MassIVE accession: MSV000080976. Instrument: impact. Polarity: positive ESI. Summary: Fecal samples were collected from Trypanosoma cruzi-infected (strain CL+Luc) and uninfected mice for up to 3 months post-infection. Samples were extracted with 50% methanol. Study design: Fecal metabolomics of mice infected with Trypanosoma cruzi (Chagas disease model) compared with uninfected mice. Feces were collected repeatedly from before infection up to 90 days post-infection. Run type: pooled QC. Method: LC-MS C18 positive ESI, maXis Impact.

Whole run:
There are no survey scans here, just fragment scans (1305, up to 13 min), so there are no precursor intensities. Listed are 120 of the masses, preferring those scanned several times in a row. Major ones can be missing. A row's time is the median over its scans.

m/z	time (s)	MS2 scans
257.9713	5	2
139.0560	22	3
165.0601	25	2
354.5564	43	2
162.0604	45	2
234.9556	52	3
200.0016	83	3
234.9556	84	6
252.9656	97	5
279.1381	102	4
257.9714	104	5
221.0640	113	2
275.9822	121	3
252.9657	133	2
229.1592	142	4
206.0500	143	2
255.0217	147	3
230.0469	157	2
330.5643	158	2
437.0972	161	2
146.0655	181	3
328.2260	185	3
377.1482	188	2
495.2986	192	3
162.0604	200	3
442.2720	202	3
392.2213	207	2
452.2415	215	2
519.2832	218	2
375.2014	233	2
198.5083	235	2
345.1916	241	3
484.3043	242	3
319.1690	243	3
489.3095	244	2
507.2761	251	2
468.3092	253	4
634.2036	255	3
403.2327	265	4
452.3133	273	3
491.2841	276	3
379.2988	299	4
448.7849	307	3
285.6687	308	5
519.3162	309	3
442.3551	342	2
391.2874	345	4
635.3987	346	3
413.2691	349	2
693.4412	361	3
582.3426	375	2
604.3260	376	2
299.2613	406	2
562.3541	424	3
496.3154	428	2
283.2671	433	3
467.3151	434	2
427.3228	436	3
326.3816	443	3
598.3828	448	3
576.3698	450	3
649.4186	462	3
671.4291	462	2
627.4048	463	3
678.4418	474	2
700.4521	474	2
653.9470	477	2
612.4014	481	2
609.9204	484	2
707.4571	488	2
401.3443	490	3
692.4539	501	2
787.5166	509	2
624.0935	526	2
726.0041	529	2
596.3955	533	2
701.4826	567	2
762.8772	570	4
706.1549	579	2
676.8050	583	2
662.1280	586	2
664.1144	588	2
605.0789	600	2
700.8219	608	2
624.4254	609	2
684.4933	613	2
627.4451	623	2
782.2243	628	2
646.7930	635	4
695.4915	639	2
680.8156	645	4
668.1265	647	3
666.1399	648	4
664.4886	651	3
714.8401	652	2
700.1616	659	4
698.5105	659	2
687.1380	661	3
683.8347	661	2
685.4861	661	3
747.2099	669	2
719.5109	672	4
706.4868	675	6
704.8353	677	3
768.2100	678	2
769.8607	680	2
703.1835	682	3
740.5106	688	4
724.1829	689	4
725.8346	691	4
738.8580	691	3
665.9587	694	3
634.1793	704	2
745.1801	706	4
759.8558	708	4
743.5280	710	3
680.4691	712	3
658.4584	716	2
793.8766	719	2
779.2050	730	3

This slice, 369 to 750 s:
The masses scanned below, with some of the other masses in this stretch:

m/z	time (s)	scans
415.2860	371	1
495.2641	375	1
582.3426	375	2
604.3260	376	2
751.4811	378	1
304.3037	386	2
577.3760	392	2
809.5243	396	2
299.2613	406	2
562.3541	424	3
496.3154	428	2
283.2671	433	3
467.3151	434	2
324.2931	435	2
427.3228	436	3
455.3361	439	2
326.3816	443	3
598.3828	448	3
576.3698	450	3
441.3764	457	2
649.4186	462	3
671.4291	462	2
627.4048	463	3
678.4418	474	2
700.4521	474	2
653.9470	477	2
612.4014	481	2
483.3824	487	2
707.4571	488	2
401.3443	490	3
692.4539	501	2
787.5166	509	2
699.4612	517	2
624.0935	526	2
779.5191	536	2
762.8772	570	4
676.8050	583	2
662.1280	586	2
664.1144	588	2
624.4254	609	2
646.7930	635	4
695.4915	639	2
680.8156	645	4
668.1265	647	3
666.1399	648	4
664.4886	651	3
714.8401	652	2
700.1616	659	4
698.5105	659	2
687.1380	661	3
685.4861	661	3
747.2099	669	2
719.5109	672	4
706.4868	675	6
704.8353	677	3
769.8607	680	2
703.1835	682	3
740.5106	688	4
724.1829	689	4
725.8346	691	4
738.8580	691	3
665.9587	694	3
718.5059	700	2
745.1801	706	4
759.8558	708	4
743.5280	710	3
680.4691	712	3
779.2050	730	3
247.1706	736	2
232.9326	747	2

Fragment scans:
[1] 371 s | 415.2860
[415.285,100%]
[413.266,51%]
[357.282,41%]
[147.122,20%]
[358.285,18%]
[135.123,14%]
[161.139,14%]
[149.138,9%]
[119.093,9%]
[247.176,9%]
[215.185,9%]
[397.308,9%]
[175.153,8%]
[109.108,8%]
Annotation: Best ion formula, uncertain: C24H40NaO4+. This scan alone may not settle the call.

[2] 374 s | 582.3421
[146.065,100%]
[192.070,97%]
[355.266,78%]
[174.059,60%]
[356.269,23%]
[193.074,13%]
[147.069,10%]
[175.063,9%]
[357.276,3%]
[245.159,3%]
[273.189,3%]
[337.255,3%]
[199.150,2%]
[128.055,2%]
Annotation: Ion formula C34H48NO7+; adduct and structure open. This scan alone may not settle the call.

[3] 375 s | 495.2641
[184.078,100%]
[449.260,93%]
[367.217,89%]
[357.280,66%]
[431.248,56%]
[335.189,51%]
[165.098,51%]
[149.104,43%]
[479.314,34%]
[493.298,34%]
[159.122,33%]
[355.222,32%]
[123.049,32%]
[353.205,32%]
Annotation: Neutral losses: CH2O2 to 449.260, CH2O2 + H2O to 431.248. Formula: undetermined. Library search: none.

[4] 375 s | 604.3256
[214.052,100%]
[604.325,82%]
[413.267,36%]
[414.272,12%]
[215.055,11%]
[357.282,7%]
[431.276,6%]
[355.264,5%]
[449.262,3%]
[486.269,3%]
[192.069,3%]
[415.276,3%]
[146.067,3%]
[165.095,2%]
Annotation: Best ion formula, uncertain: C34H47NNaO7+. (p = 0.64).
Peaks:
  604.325 = C34H47NNaO7+ precursor
  413.267 = C24H38NaO4+
  214.052 = C12H8NO3+
Candidates for C34H47NO7 [M+Na]+, with the chance of each:
  23% CC(CCC(=O)O)C1CCC2C3C(O)CC4CC(OC(=O)CC5C(=O)Nc6ccccc65)CCC4(C)C3CC(O)C12C (in silico)
  77% something else

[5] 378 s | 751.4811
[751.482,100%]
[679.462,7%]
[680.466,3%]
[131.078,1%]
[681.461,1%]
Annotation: Best ion formula, uncertain: C36H72NaO14+. Another ion of the same compound would help confirm this. (p = 0.65)

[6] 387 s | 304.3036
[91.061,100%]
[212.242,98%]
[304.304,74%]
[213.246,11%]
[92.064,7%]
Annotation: Best ion formula, uncertain: C21H38N+. This scan alone may not settle the call. Some main peaks are unassigned, so the spectrum may be mixed.

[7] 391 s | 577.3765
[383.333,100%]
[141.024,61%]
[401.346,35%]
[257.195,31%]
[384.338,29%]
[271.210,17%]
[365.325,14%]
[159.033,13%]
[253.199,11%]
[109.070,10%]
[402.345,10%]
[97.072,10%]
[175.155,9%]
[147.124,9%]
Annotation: Likely formula C33H52O8 ([M+H]+, ion C33H53O8+).

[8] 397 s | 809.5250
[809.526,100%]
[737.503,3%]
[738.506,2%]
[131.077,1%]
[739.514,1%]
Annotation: Best ion formula, uncertain: C39H78NaO15+. Another ion of the same compound would help confirm this. (p = 0.74)

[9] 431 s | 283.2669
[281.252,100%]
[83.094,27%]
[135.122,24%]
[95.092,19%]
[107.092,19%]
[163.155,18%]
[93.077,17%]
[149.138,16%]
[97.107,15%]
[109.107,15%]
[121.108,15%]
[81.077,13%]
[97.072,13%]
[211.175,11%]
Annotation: Best ion formula, uncertain: C18H35O2+. Some main peaks are unassigned, so the spectrum may be mixed.

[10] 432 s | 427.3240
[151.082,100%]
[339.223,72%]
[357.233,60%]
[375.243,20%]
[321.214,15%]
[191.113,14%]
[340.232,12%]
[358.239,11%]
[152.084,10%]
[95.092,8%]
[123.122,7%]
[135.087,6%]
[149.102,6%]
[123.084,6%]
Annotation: Best ion formula, uncertain: C28H43O3+. Some main peaks are unassigned, so the spectrum may be mixed.

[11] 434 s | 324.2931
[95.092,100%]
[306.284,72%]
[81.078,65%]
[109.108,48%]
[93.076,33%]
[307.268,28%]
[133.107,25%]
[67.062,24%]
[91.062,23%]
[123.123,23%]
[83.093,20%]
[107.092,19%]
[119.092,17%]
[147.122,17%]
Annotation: Best ion formula, uncertain: C20H38NO2+. This scan alone may not settle the call. Some main peaks are unassigned, so the spectrum may be mixed.

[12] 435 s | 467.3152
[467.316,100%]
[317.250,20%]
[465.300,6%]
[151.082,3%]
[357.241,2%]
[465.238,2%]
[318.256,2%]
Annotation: Best ion formula, uncertain: C28H44NaO4+. This scan alone may not settle the call. (p = 0.82).
Peaks:
  467.316 = C28H44NaO4+ precursor
  357.241 = C21H34NaO3+
  317.250 = C21H33O2+

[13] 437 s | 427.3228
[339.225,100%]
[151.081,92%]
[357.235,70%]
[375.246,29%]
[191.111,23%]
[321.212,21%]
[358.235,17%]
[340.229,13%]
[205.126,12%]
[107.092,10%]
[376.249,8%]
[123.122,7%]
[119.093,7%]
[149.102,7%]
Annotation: Best ion formula, uncertain: C28H43O3+. Some main peaks are unassigned, so the spectrum may be mixed.

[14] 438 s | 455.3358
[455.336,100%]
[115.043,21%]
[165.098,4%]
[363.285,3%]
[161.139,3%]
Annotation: Best ion formula, uncertain: C24H48NaO6+. This scan alone may not settle the call.

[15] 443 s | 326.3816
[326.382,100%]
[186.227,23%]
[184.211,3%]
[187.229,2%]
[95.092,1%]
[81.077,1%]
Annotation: Best ion formula, uncertain: C22H48N+. This scan alone may not settle the call.

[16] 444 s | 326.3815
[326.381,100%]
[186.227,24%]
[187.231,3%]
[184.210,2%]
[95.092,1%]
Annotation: Best ion formula, uncertain: C22H48N+. This scan alone may not settle the call.

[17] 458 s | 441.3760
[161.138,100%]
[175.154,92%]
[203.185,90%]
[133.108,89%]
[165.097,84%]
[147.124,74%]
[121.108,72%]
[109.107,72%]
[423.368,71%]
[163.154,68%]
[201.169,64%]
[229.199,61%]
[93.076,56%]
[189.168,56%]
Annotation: Ion formula C30H49O2+; adduct and structure open. This scan alone may not settle the call. Some main peaks are unassigned, so the spectrum may be mixed.

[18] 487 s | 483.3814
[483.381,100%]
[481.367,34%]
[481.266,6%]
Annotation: Best ion formula, uncertain: C30H52NaO3+. This scan alone may not settle the call.

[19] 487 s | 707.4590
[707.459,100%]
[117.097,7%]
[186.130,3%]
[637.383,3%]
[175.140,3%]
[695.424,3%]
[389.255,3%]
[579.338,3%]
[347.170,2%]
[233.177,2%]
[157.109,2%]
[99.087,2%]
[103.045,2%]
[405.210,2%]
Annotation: Best ion formula, uncertain: C34H68NaO13+. This scan alone may not settle the call.

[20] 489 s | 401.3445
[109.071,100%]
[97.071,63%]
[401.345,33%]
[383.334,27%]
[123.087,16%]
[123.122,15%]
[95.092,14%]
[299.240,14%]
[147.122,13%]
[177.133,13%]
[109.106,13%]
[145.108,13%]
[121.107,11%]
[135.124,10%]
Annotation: Likely formula C27H44O2 ([M+H]+, ion C27H45O2+). Some main peaks are unassigned, so the spectrum may be mixed.

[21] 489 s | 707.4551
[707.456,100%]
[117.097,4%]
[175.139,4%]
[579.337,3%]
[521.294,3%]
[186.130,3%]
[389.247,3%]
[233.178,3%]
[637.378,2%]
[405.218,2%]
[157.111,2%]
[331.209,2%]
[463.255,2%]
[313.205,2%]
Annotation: Best ion formula, uncertain: C34H68NaO13+. This scan alone may not settle the call.

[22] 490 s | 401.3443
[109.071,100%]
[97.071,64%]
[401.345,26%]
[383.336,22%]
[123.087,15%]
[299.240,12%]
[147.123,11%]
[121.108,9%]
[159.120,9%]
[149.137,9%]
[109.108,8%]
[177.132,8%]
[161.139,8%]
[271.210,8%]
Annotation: Likely formula C27H44O2 ([M+H]+, ion C27H45O2+). Some main peaks are unassigned, so the spectrum may be mixed.

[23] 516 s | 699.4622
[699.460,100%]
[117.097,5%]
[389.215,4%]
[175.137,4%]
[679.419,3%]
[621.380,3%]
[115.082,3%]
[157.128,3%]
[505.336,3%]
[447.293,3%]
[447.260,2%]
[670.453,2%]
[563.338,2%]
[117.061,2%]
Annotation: Formula: undetermined. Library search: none.

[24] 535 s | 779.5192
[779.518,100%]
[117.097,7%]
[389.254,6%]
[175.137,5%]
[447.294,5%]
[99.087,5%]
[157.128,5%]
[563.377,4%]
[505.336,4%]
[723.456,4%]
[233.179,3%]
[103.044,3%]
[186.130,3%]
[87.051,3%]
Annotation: Neutral losses: C4H8 to 723.456. Formula: undetermined. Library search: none.

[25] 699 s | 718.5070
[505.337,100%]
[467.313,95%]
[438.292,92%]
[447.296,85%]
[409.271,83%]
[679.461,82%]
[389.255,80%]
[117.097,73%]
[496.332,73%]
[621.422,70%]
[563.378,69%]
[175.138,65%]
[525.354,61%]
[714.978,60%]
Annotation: Candidate ion formulas, none certain: C38H73NO9P+, score 0.11. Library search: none.

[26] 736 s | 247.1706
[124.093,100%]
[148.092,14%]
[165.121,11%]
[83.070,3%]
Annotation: Best ion formula, uncertain: C16H23O2+. Some main peaks are unassigned, so the spectrum may be mixed.

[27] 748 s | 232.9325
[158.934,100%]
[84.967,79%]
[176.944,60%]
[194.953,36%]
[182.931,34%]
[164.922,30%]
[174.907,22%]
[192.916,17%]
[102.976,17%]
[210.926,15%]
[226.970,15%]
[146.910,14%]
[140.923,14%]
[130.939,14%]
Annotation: Likely inorganic or metal-containing ion. (p = 0.80)

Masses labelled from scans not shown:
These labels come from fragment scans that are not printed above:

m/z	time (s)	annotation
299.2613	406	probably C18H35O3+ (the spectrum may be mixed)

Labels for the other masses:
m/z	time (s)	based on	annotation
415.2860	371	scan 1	tentatively C24H40NaO4+
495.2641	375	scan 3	unknown
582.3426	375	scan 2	probably C34H48NO7+
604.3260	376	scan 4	tentatively C34H47NNaO7+
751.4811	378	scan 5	tentatively C36H72NaO14+
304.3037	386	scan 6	tentatively C21H38N+ (the spectrum may be mixed)
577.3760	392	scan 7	probably C33H52O8 [M+H]+
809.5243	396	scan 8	tentatively C39H78NaO15+
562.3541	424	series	probably a PEG-type polymer or detergent, one of a series with steps of C2H4O
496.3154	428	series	probably a PEG-type polymer or detergent, one of a series with steps of C2H4O
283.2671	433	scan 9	tentatively C18H35O2+ (the spectrum may be mixed)
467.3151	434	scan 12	tentatively C28H44NaO4+
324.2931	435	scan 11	tentatively C20H38NO2+ (the spectrum may be mixed)
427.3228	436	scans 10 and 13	tentatively C28H43O3+ (the spectrum may be mixed)
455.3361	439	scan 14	tentatively C24H48NaO6+
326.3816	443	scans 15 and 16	tentatively C22H48N+
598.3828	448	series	probably a PEG-type polymer or detergent, one of a series with steps of C2H4O
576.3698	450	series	probably a PEG-type polymer or detergent, one of a series with steps of C2H4O
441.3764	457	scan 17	probably C30H49O2+ (the spectrum may be mixed)
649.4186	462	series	probably a PEG-type polymer or detergent, one of a series with steps of C2H4O
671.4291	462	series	probably a PEG-type polymer or detergent, one of a series with steps of C2H4O
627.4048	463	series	probably a PEG-type polymer or detergent, one of a series with steps of C2H4O
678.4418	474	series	probably a PEG-type polymer or detergent, one of a series with steps of C2H4O
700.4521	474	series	probably a PEG-type polymer or detergent, one of a series with steps of C2H4O
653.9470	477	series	probably a PEG-type polymer or detergent, one of a series with steps of C2H4O
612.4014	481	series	probably a PEG-type polymer or detergent, one of a series with steps of C2H4O
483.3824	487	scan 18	tentatively C30H52NaO3+
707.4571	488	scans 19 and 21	tentatively C34H68NaO13+, in a PEG-type series, so probably a contaminant
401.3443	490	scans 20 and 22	probably C27H44O2 [M+H]+ (the spectrum may be mixed)
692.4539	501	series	probably a PEG-type polymer or detergent, one of a series with steps of C2H4O
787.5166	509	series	probably a PEG-type polymer or detergent, one of a series with steps of C2H4O
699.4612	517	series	probably a PEG-type polymer or detergent, one of a series with steps of C2H4O
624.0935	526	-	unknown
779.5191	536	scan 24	unknown
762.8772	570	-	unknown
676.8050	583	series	probably a PEG-type polymer or detergent, one of a series with steps of C2H4O
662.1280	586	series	probably a PEG-type polymer or detergent, one of a series with steps of C2H4O
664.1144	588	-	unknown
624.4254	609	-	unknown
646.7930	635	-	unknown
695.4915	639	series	probably a PEG-type polymer or detergent, one of a series with steps of C2H4O
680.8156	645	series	probably a PEG-type polymer or detergent, one of a series with steps of C2H4O
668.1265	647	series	probably a PEG-type polymer or detergent, one of a series with steps of C2H4O
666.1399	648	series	probably a PEG-type polymer or detergent, one of a series with steps of C2H4O
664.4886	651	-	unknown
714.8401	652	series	probably a PEG-type polymer or detergent, one of a series with steps of C2H4O
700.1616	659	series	probably a PEG-type polymer or detergent, one of a series with steps of C2H4O
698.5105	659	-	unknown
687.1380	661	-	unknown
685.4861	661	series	probably a PEG-type polymer or detergent, one of a series with steps of C2H4O
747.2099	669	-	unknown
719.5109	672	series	probably a PEG-type polymer or detergent, one of a series with steps of C2H4O
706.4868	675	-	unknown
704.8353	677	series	probably a PEG-type polymer or detergent, one of a series with steps of C2H4O
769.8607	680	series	probably a PEG-type polymer or detergent, one of a series with steps of C2H4O
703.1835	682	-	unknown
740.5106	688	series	probably a PEG-type polymer or detergent, one of a series with steps of C2H4O
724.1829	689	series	probably a PEG-type polymer or detergent, one of a series with steps of C2H4O
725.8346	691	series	probably a PEG-type polymer or detergent, one of a series with steps of C2H4O
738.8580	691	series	probably a PEG-type polymer or detergent, one of a series with steps of C2H4O
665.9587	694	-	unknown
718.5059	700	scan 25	unknown
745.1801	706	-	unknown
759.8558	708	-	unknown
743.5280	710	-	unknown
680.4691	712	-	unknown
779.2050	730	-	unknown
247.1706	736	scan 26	tentatively C16H23O2+ (the spectrum may be mixed)
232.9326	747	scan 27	probably an inorganic or metal-containing ion